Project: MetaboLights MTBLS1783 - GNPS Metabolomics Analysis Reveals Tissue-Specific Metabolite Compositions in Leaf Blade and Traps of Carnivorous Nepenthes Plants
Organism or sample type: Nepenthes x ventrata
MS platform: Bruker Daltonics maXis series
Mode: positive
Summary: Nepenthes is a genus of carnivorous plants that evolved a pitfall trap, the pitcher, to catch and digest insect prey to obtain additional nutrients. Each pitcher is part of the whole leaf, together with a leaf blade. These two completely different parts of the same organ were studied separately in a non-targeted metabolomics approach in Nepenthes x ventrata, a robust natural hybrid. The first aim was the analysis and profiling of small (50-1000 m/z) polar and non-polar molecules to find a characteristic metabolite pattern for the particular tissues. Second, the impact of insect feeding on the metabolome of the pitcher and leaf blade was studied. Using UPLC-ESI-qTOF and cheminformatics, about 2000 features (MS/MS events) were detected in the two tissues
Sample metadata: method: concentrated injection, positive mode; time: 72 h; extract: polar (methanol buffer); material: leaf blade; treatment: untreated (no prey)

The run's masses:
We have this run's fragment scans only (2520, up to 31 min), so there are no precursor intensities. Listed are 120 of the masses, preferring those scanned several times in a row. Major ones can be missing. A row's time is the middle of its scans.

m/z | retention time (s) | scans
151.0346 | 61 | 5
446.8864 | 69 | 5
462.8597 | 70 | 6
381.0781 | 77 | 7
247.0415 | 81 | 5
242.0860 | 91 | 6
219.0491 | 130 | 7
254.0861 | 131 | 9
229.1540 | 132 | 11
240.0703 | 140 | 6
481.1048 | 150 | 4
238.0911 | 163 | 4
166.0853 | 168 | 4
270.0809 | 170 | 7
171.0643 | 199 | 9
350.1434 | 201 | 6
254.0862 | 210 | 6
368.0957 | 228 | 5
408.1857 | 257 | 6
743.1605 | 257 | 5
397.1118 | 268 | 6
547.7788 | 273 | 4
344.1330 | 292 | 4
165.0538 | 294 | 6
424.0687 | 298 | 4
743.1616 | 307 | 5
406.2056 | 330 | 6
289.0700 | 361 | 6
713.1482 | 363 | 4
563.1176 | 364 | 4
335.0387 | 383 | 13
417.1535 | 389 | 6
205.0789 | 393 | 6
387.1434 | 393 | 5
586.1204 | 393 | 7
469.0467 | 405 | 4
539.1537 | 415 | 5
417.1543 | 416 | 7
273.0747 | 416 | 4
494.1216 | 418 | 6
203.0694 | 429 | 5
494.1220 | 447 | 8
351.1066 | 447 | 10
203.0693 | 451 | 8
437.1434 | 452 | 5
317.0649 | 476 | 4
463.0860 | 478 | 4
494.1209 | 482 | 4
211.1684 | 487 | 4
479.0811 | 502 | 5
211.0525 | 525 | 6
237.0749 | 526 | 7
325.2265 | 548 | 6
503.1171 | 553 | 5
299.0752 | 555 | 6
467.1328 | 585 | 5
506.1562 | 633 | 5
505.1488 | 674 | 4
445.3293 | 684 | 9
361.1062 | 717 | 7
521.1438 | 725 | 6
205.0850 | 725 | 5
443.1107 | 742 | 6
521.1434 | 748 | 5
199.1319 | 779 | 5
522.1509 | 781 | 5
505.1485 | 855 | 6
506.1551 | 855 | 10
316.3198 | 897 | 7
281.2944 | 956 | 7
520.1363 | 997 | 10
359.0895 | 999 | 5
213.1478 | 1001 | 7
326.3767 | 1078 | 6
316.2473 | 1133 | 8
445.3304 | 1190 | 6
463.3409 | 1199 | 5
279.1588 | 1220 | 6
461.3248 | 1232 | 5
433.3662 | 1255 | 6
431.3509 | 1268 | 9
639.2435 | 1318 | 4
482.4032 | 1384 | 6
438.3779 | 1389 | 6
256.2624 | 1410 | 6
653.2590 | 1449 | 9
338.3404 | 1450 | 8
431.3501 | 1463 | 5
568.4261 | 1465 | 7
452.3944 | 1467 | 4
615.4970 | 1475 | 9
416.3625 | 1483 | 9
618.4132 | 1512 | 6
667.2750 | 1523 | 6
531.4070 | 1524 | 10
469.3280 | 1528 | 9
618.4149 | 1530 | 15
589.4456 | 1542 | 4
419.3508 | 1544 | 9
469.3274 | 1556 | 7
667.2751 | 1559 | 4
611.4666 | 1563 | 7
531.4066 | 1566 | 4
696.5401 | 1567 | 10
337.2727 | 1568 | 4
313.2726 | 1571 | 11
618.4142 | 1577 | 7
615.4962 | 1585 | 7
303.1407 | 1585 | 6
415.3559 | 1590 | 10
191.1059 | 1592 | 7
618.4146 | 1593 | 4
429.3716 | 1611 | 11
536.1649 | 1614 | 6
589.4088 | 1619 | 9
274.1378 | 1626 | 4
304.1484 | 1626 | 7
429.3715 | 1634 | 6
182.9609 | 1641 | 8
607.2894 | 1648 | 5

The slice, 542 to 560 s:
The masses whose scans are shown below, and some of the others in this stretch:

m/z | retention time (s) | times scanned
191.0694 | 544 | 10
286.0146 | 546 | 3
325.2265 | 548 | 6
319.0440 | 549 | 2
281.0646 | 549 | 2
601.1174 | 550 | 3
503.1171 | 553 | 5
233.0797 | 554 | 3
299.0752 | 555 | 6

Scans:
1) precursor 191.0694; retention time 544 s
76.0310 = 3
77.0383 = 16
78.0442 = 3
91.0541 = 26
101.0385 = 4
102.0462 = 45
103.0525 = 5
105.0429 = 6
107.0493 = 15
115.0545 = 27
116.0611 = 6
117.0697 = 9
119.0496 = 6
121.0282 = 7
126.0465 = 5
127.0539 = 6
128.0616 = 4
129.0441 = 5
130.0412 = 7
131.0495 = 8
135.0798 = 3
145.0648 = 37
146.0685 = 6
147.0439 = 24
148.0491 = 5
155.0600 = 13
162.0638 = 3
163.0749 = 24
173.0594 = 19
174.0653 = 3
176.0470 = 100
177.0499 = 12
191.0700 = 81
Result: The ion is C11H11O3+. Confidence 1.00.
Assigned peaks:
77.0383 = C6H5+
91.0541 = C7H7+
101.0385 = C8H5+ loss of C3H6O3
102.0462 = C8H6+•
107.0493 = C7H7O+ loss of C4H4O2
115.0545 = C9H7+ loss of C2H4O3
117.0697 = C9H9+ loss of C2H2O3
119.0496 = C8H7O+ loss of C3H4O2
121.0282 = C7H5O2+ loss of C4H6O
127.0539 = C10H7+ loss of CH2O2 + H2O
131.0495 = C9H7O+ loss of C2H4O2
145.0648 = C10H9O+ loss of CH2O2
147.0439 = C9H7O2+ loss of C2H4O
163.0749 = C10H11O2+ loss of CO
173.0594 = C11H9O2+ loss of H2O
176.0470 = C10H8O3+•
191.0700 = C11H11O3+ precursor

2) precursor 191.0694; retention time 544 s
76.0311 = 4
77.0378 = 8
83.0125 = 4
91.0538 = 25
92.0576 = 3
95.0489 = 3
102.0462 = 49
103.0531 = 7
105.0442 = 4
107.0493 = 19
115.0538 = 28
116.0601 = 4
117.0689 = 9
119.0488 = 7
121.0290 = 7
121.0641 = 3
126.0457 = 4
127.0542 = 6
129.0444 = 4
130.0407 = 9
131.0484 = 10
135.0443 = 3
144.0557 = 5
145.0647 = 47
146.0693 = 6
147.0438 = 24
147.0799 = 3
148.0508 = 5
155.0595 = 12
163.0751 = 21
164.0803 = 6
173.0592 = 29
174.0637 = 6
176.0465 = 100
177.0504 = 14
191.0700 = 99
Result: Likely formula C11H10O3 ([M+H]+, ion C11H11O3+). Confidence 0.97.
Assigned peaks:
77.0378 = C6H5+
83.0125 = C4H3O2+
91.0538 = C7H7+
102.0462 = C8H6+•
103.0531 = C8H7+ loss of C3H4O3
107.0493 = C7H7O+ loss of C4H4O2
115.0538 = C9H7+ loss of C2H4O3
117.0689 = C9H9+ loss of C2H2O3
119.0488 = C8H7O+ loss of C3H4O2
121.0290 = C7H5O2+ loss of C4H6O
127.0542 = C10H7+ loss of CH2O2 + H2O
131.0484 = C9H7O+ loss of C2H4O2
145.0647 = C10H9O+ loss of CH2O2
147.0438 = C9H7O2+ loss of C2H4O
163.0751 = C10H11O2+ loss of CO
173.0592 = C11H9O2+ loss of H2O
176.0465 = C10H8O3+•
191.0700 = C11H11O3+ precursor

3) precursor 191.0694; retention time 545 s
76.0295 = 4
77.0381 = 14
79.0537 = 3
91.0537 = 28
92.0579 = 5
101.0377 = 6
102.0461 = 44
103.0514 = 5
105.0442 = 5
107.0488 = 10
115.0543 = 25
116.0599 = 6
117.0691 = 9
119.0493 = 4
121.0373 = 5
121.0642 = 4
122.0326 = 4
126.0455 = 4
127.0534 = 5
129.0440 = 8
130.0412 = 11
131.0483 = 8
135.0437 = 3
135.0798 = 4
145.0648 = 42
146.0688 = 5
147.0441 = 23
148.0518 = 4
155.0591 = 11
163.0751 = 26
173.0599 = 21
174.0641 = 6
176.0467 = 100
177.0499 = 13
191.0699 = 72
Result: The ion is C11H11O3+. Confidence 1.00.
Assigned peaks:
77.0381 = C6H5+
91.0537 = C7H7+
101.0377 = C8H5+ loss of C3H6O3
102.0461 = C8H6+•
107.0488 = C7H7O+ loss of C4H4O2
115.0543 = C9H7+ loss of C2H4O3
117.0691 = C9H9+ loss of C2H2O3
119.0493 = C8H7O+ loss of C3H4O2
121.0642 = C8H9O+ loss of C3H2O2
127.0534 = C10H7+ loss of CH2O2 + H2O
130.0412 = C9H6O+•
131.0483 = C9H7O+ loss of C2H4O2
135.0798 = C9H11O+ loss of C2O2
145.0648 = C10H9O+ loss of CH2O2
147.0441 = C9H7O2+ loss of C2H4O
163.0751 = C10H11O2+ loss of CO
173.0599 = C11H9O2+ loss of H2O
176.0467 = C10H8O3+•
191.0699 = C11H11O3+ precursor

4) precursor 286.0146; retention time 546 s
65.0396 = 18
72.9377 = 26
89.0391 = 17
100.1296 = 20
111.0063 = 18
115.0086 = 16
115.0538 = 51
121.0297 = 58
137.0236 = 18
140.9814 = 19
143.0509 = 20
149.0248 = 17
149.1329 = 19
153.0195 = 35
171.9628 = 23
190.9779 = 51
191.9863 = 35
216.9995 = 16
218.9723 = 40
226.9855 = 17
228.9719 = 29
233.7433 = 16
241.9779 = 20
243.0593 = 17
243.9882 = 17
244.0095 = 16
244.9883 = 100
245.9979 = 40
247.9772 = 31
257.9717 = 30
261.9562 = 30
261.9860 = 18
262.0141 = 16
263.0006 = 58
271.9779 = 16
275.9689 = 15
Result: Low-mass fragments fit 65.0396 C5H5+.

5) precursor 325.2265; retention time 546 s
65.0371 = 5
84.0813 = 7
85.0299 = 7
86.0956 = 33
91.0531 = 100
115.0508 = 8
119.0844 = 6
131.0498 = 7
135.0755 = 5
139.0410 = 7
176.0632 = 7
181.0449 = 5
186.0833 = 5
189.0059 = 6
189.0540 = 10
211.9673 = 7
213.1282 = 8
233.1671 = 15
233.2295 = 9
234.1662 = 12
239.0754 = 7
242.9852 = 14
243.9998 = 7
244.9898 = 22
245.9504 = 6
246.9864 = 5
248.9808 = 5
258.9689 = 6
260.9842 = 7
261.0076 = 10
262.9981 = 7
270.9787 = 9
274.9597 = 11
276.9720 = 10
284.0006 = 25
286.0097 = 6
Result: The ion is C21H29N2O+. Confidence 0.99.
Assigned peaks:
65.0371 = C5H5+
84.0813 = C5H10N+
86.0956 = C5H12N+
91.0531 = C7H7+
119.0844 = C9H11+
131.0498 = C9H7O+
213.1282 = C15H17O+

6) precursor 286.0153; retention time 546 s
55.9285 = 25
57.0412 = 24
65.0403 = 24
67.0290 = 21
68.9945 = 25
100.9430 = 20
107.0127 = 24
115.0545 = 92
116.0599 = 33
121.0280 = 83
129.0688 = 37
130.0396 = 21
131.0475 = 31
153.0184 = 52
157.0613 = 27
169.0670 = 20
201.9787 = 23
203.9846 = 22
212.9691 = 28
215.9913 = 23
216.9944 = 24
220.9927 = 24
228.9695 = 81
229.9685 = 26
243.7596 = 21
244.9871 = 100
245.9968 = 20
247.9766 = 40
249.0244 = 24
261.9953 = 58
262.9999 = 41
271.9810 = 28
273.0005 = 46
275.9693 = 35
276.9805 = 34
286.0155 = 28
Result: Ranked ion formulas (unconfirmed): C8H11Cl2FN3O3+ 0.20. Low-mass fragments fit 67.0290 C3H3N2+.

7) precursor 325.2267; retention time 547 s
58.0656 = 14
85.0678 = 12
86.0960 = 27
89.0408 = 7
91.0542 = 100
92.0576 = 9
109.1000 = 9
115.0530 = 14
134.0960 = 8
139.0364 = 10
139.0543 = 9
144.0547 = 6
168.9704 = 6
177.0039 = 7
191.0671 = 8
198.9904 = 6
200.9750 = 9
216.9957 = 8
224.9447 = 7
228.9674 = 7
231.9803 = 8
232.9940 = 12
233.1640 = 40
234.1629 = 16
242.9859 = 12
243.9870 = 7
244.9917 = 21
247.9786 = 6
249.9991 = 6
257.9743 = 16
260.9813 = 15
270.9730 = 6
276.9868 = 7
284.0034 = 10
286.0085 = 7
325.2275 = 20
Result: The ion is C21H29N2O+. Confidence 0.98.
Assigned peaks:
58.0656 = C3H8N+
86.0960 = C5H12N+
91.0542 = C7H7+
109.1000 = C8H13+
115.0530 = C9H7+
134.0960 = C9H12N+
139.0543 = C11H7+
233.1640 = C14H21N2O+ loss of C7H8
325.2275 = C21H29N2O+ precursor

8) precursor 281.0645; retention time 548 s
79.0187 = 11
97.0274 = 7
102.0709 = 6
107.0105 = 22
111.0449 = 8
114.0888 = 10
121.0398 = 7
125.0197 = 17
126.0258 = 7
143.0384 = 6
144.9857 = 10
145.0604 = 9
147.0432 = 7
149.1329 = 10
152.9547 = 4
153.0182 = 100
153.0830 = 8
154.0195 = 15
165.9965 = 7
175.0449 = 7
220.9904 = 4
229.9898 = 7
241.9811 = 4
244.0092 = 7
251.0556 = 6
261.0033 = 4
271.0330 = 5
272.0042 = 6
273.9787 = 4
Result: Likely formula C13H12O7 ([M+H]+, ion C13H13O7+). Confidence 0.78.
Assigned peaks:
79.0187 = C5H3O+
97.0274 = C5H5O2+
111.0449 = C6H7O2+
147.0432 = C9H7O2+
153.0182 = C7H5O4+
251.0556 = C12H11O6+ loss of CH2O

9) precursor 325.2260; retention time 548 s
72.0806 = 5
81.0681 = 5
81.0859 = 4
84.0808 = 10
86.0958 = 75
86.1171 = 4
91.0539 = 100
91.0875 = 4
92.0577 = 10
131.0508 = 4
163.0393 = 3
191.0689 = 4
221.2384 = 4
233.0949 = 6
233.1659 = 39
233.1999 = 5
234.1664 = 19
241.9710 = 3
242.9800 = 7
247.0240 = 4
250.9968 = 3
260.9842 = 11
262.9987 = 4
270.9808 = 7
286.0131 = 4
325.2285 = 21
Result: Likely Denatonium, CC[N+](CC)(CC(=O)Nc1c(C)cccc1C)Cc1ccccc1 or a close isomer (C21H29N2O, [M]+). Confidence 0.90.
Assigned peaks:
72.0806 = C4H10N+
84.0808 = C5H10N+
86.0958 = C5H12N+
91.0539 = C7H7+
91.0875 = C3H11N2O+
233.1659 = C14H21N2O+ loss of C7H8
233.1999 = C15H25N2+ loss of C6H4O
325.2285 = C21H29N2O+ precursor
Structure candidates for C21H29N2O [M]+, most likely first:
Denatonium, CC[N+](CC)(CC(=O)Nc1c(C)cccc1C)Cc1ccccc1 (0.42)
not listed (0.58)

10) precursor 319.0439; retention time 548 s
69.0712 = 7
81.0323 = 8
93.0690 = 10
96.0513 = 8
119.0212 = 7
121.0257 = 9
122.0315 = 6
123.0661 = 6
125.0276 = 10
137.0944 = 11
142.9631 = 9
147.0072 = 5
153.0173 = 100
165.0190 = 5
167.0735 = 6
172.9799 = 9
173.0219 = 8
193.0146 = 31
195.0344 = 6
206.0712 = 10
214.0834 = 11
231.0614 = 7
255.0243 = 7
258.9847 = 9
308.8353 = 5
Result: Likely formula C15H10O8 ([M+H]+, ion C15H11O8+). Confidence 0.78.
Assigned peaks:
81.0323 = C5H5O+
153.0173 = C7H5O4+
165.0190 = C8H5O4+

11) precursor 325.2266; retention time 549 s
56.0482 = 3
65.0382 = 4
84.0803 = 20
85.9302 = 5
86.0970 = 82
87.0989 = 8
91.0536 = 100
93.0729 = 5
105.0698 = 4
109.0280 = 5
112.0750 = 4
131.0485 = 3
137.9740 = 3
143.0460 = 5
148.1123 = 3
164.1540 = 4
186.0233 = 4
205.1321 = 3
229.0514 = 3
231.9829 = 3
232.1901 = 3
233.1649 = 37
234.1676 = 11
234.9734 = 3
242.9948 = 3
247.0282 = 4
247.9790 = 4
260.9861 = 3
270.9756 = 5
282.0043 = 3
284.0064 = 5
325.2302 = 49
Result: Denatonium, CC[N+](CC)(CC(=O)Nc1c(C)cccc1C)Cc1ccccc1 or a close isomer (C21H29N2O, [M]+). Confidence 0.91. Likely class: Carboxylic acids and derivatives.
Assigned peaks:
65.0382 = C5H5+
84.0803 = C5H10N+
86.0970 = C5H12N+
91.0536 = C7H7+
112.0750 = C6H10NO+
233.1649 = C14H21N2O+ loss of C7H8
325.2302 = C21H29N2O+ precursor
Structure candidates for C21H29N2O [M]+, most likely first:
Denatonium, CC[N+](CC)(CC(=O)Nc1c(C)cccc1C)Cc1ccccc1 (0.43)
not listed (0.57)

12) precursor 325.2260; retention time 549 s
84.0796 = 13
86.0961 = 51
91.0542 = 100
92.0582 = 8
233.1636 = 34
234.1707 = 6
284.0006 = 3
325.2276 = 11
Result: Denatonium, CC[N+](CC)(CC(=O)Nc1c(C)cccc1C)Cc1ccccc1 or a close isomer (C21H29N2O, [M]+). Confidence 0.92. Likely class: Carboxylic acids and derivatives.
Assigned peaks:
84.0796 = C5H10N+
86.0961 = C5H12N+
91.0542 = C7H7+
233.1636 = C14H21N2O+ loss of C7H8
325.2276 = C21H29N2O+ precursor
Structure candidates for C21H29N2O [M]+, most likely first:
Denatonium, CC[N+](CC)(CC(=O)Nc1c(C)cccc1C)Cc1ccccc1 (0.43)
not listed (0.57)

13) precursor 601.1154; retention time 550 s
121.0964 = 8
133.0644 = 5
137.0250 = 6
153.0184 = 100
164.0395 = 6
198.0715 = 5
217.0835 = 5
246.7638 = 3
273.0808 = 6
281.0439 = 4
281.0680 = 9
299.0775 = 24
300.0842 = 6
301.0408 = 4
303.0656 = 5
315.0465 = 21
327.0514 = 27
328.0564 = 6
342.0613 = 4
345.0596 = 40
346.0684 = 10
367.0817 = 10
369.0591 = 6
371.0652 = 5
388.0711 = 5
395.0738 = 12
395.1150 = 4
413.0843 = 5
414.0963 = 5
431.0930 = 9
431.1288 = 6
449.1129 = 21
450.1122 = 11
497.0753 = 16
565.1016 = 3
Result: [M+H]+ of C28H24O15; a weak lead is 2''-O-Galloylquercitrin, CC1OC(Oc2c(-c3ccc(O)c(O)c3)oc3cc(O)cc(O)c3c2=O)C(OC(=O)c2cc(O)c(O)c(O)c2)C(O)C1O or something close to it. Confidence 0.67. Likely class: Flavonoids.
Assigned peaks:
133.0644 = C9H9O+
153.0184 = C7H5O4+
299.0775 = C13H15O8+
303.0656 = C19H11O4+
327.0514 = C17H11O7+
345.0596 = C17H13O8+
346.0684 = C17H14O8+•
367.0817 = C20H15O7+
369.0591 = C19H13O8+
395.0738 = C21H15O8+
413.0843 = C21H17O9+
431.0930 = C21H19O10+

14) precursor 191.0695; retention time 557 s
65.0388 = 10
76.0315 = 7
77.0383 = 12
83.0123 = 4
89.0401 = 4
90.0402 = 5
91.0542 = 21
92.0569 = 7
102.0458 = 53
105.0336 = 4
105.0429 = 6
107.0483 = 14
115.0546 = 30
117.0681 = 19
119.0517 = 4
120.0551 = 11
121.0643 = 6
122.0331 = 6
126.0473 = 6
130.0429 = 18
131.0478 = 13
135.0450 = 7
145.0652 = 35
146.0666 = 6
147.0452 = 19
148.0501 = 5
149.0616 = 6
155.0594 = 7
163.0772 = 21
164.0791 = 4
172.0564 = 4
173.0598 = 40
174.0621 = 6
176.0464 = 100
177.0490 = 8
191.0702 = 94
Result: The ion is C11H11O3+. Confidence 1.00.
Assigned peaks:
65.0388 = C5H5+
77.0383 = C6H5+
83.0123 = C4H3O2+
91.0542 = C7H7+
102.0458 = C8H6+•
105.0336 = C7H5O+ loss of C4H6O2
107.0483 = C7H7O+ loss of C4H4O2
115.0546 = C9H7+ loss of C2H4O3
121.0643 = C8H9O+ loss of C3H2O2
131.0478 = C9H7O+ loss of C2H4O2
145.0652 = C10H9O+ loss of CH2O2
173.0598 = C11H9O2+ loss of H2O
176.0464 = C10H8O3+•
191.0702 = C11H11O3+ precursor

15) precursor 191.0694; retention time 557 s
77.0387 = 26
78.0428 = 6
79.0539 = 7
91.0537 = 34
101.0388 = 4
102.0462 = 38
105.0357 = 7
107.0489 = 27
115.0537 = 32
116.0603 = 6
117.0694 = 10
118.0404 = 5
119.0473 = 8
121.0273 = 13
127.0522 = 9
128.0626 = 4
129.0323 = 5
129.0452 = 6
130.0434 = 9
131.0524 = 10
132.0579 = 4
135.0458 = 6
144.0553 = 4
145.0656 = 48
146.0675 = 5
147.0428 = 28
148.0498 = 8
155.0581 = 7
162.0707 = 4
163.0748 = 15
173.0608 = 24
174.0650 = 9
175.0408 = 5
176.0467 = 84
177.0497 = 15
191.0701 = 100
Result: The ion is C11H11O3+. Confidence 1.00.
Assigned peaks:
77.0387 = C6H5+
79.0539 = C6H7+
91.0537 = C7H7+
101.0388 = C8H5+ loss of C3H6O3
102.0462 = C8H6+•
107.0489 = C7H7O+ loss of C4H4O2
115.0537 = C9H7+ loss of C2H4O3
117.0694 = C9H9+ loss of C2H2O3
121.0273 = C7H5O2+ loss of C4H6O
129.0323 = C9H5O+ loss of C2H6O2
145.0656 = C10H9O+ loss of CH2O2
147.0428 = C9H7O2+ loss of C2H4O
163.0748 = C10H11O2+ loss of CO
176.0467 = C10H8O3+•
191.0701 = C11H11O3+ precursor

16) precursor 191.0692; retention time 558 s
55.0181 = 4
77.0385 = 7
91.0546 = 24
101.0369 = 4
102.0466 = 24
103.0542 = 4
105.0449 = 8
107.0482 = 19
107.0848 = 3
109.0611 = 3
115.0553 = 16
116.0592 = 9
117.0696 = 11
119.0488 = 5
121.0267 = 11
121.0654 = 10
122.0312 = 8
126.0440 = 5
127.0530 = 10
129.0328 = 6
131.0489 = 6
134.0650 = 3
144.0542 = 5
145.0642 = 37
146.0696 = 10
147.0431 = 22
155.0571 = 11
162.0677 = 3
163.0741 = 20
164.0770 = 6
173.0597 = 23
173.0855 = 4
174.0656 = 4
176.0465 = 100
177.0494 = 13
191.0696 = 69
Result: The ion is C11H11O3+. Confidence 1.00.
Assigned peaks:
77.0385 = C6H5+
91.0546 = C7H7+
102.0466 = C8H6+•
107.0482 = C7H7O+ loss of C4H4O2
117.0696 = C9H9+ loss of C2H2O3
119.0488 = C8H7O+ loss of C3H4O2
121.0654 = C8H9O+ loss of C3H2O2
127.0530 = C10H7+ loss of CH2O2 + H2O
129.0328 = C9H5O+ loss of C2H6O2
131.0489 = C9H7O+ loss of C2H4O2
145.0642 = C10H9O+ loss of CH2O2
147.0431 = C9H7O2+ loss of C2H4O
163.0741 = C10H11O2+ loss of CO
173.0597 = C11H9O2+ loss of H2O
176.0465 = C10H8O3+•
191.0696 = C11H11O3+ precursor

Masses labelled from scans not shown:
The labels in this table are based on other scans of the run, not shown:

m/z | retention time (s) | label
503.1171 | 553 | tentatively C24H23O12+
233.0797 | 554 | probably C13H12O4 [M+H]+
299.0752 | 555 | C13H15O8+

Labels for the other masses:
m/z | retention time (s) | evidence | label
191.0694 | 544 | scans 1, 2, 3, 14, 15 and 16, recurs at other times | probably C11H10O3 [M+H]+ (perhaps background, or a peak's tail)
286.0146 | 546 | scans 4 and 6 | not assigned
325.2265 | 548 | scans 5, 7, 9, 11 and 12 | likely Denatonium or an isomer, C21H29N2O [M]+, usually a lab contaminant
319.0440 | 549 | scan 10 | probably C15H10O8 [M+H]+
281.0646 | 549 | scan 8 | probably C13H12O7 [M+H]+
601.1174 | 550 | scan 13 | tentatively 2''-O-Galloylquercitrin or an isomer, C28H24O15 [M+H]+